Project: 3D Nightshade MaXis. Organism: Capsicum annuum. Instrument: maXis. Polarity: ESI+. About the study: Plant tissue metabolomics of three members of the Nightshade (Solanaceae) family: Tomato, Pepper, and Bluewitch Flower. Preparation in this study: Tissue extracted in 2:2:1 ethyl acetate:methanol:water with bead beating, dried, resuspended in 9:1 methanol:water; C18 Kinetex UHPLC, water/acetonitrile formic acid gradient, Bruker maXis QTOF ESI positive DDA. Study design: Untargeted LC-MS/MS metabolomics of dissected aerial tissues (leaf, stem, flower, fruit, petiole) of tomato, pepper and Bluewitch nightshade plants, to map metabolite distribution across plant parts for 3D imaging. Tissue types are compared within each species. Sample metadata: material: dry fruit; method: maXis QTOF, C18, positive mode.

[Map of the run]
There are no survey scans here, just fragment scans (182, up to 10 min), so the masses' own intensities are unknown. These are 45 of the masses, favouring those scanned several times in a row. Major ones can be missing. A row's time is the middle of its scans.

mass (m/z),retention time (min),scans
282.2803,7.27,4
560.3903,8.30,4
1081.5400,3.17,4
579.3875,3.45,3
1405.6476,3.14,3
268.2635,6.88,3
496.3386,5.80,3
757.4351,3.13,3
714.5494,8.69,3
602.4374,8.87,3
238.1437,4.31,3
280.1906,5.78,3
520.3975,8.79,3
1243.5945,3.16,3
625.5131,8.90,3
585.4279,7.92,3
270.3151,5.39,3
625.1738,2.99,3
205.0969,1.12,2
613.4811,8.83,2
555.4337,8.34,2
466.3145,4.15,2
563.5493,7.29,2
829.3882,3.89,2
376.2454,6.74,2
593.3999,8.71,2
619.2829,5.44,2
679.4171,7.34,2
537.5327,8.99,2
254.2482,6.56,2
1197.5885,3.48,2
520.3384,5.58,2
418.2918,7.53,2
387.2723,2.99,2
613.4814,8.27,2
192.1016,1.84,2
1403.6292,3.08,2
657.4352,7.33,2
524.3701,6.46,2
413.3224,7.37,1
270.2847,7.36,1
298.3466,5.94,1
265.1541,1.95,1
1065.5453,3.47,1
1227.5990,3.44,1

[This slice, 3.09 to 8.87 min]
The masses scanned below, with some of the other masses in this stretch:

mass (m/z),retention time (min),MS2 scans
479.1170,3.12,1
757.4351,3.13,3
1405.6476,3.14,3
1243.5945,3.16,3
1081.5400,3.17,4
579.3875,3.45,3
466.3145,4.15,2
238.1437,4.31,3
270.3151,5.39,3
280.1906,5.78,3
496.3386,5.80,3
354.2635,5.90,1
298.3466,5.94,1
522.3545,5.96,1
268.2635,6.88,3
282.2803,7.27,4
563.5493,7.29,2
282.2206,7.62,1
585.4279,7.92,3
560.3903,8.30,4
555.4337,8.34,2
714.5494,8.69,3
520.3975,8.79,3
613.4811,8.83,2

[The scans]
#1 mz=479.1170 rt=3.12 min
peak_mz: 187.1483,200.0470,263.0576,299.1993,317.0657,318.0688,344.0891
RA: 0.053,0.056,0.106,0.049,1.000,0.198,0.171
Composition C22H23O12+; not identified further. Class: Flavonoids.
Peak assignments: 187.1483 C14H19+ | 263.0576 C13H11O6+ | 317.0657 C16H13O7+ loss of C6H10O5

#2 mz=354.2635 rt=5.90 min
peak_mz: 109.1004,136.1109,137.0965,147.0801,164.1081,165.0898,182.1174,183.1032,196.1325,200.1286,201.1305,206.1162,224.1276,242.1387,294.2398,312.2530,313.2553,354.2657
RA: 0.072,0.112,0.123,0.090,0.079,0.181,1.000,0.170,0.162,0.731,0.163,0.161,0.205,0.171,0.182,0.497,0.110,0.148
Composition C20H36NO4+; not identified further.
Peak assignments: 109.1004 C8H13+ | 136.1109 C9H14N+ | 137.0965 C9H13O+ | 147.0801 C10H11O+ | 164.1081 C10H14NO+ loss of C10H22O3 | 182.1174 C10H16NO2+ loss of C10H20O2 | 183.1032 C10H15O3+ loss of C10H21NO | 196.1325 C11H18NO2+ loss of C9H18O2 | 200.1286 C10H18NO3+ loss of C10H18O | 224.1276 C12H18NO3+ loss of C8H18O | 242.1387 C12H20NO4+ loss of C8H16 | 312.2530 C18H34NO3+ loss of C2H2O | 354.2657 C20H36NO4+ (precursor)

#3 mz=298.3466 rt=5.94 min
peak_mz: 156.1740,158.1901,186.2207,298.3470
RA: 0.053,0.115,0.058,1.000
Composition C20H44N+; not identified further. Class: Organonitrogen compounds.
Peak assignments: 156.1740 C10H22N+ loss of C10H22 | 158.1901 C10H24N+ loss of C10H20 | 186.2207 C12H28N+ loss of C8H16 | 298.3470 C20H44N+ (precursor)

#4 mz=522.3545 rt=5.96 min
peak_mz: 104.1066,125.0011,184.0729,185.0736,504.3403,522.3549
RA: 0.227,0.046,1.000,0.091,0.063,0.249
Lipid: LPC 18:1 (C26H52NO7P, [M+H]+).
Peak assignments: 104.1066 C5H14NO+ | 125.0011 C2H6O4P+ | 184.0729 C5H15NO4P+ | 522.3549 C26H53NO7P+ (precursor)

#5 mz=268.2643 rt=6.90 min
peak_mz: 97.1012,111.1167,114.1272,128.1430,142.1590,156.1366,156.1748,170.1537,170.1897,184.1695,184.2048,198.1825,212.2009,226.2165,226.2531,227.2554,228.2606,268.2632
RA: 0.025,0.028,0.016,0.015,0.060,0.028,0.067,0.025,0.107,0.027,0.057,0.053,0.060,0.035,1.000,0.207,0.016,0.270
Composition C17H34NO+; not identified further.
Peak assignments: 142.1590 C9H20N+ loss of C8H14O | 156.1748 C10H22N+ loss of C7H12O | 170.1897 C11H24N+ loss of C6H10O | 184.2048 C12H26N+ loss of C5H8O | 212.2009 C13H26NO+ loss of C4H8 | 226.2531 C15H32N+ loss of C2H2O | 268.2632 C17H34NO+ (precursor)
Ranked candidates for C17H33NO [M+H]+: CCCCC=CCCCCCCCCCNC(C)=O (in silico): 10% | none of these: 90%

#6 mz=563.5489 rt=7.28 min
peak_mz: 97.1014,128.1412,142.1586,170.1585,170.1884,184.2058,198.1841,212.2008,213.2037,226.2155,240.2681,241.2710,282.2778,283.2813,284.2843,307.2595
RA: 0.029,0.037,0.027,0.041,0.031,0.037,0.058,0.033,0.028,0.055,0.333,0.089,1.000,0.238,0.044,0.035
Composition C36H71N2O2+; not identified further.
Peak assignments: 198.1841 C12H24NO+ | 226.2155 C14H28NO+ | 240.2681 C16H34N+ | 282.2778 C18H36NO+

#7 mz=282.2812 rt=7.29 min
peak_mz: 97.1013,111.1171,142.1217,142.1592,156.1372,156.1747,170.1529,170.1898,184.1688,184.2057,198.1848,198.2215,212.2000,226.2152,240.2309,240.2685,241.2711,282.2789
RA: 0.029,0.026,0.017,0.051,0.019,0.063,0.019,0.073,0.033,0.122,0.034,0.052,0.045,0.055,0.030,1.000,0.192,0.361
Composition C18H36NO+; not identified further.
Peak assignments: 142.1592 C9H20N+ loss of C9H16O | 156.1747 C10H22N+ loss of C8H14O | 170.1898 C11H24N+ loss of C7H12O | 184.2057 C12H26N+ loss of C6H10O | 198.2215 C13H28N+ loss of C5H8O | 212.2000 C13H26NO+ loss of C5H10 | 226.2152 C14H28NO+ loss of C4H8 | 240.2685 C16H34N+ loss of C2H2O | 282.2789 C18H36NO+ (precursor)
Ranked candidates for C18H35NO [M+H]+: CCCCCCC=CCCCCCCCCNC(C)=O (in silico): 16% | none of these: 84%

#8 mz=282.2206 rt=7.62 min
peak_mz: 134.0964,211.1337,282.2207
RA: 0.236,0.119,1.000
Composition C20H28N+; not identified further.
Peak assignments: 134.0964 C9H12N+ loss of C11H16 | 282.2207 C20H28N+ (precursor)

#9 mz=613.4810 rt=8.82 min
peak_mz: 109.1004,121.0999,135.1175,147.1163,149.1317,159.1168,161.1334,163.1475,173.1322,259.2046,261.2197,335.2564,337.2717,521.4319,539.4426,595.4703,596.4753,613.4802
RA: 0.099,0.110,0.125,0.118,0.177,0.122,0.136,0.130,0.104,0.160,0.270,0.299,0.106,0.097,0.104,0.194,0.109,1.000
C39H65O5+; most likely C39H64O5 as [M+H]+. No structure assigned. Class: Glycerolipids.
Peak assignments: 109.1004 C8H13+ | 135.1175 C10H15+ | 147.1163 C11H15+ | 149.1317 C11H17+ | 159.1168 C12H15+ | 161.1334 C12H17+ | 163.1475 C12H19+ | 173.1322 C13H17+ | 259.2046 C18H27O+ | 261.2197 C18H29O+ | 335.2564 C21H35O3+ | 337.2717 C21H37O3+ | 521.4319 C36H57O2+ loss of C3H8O3 | 539.4426 C36H59O3+ loss of C3H6O2 | 595.4703 C39H63O4+ loss of H2O | 613.4802 C39H65O5+ (precursor)

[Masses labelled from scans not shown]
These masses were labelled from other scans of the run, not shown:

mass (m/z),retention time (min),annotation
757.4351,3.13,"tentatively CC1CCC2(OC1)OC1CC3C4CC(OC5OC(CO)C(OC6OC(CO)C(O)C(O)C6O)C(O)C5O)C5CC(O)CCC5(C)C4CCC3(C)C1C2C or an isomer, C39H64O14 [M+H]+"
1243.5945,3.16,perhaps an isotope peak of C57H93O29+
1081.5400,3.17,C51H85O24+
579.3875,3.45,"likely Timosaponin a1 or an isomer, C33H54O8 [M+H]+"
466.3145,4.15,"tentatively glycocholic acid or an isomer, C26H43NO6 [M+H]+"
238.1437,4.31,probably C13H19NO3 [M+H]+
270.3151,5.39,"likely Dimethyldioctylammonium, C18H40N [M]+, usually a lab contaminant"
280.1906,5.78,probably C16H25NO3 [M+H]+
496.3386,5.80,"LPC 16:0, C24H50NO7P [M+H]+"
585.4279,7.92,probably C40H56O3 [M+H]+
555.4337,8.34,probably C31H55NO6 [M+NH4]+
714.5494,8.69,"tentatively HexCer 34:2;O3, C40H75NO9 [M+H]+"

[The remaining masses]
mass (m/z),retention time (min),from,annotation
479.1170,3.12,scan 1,C22H23O12+
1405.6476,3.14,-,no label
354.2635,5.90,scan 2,C20H36NO4+
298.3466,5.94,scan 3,C20H44N+
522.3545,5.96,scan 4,"LPC 18:1, C26H52NO7P [M+H]+"
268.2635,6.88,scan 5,C17H34NO+
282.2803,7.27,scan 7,C18H36NO+
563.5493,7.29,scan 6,C36H71N2O2+
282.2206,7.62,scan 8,C20H28N+
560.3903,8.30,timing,probably [M+Na]+ of the molecule that gives 555.4337 (C31H55NO6)
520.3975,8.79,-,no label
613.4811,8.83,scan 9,probably C39H64O5 [M+H]+

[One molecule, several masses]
- At 8.34 min, 2 masses probably come from one molecule, C31H55NO6: 555.4337 [M+NH4]+ and 560.3903 [M+Na]+.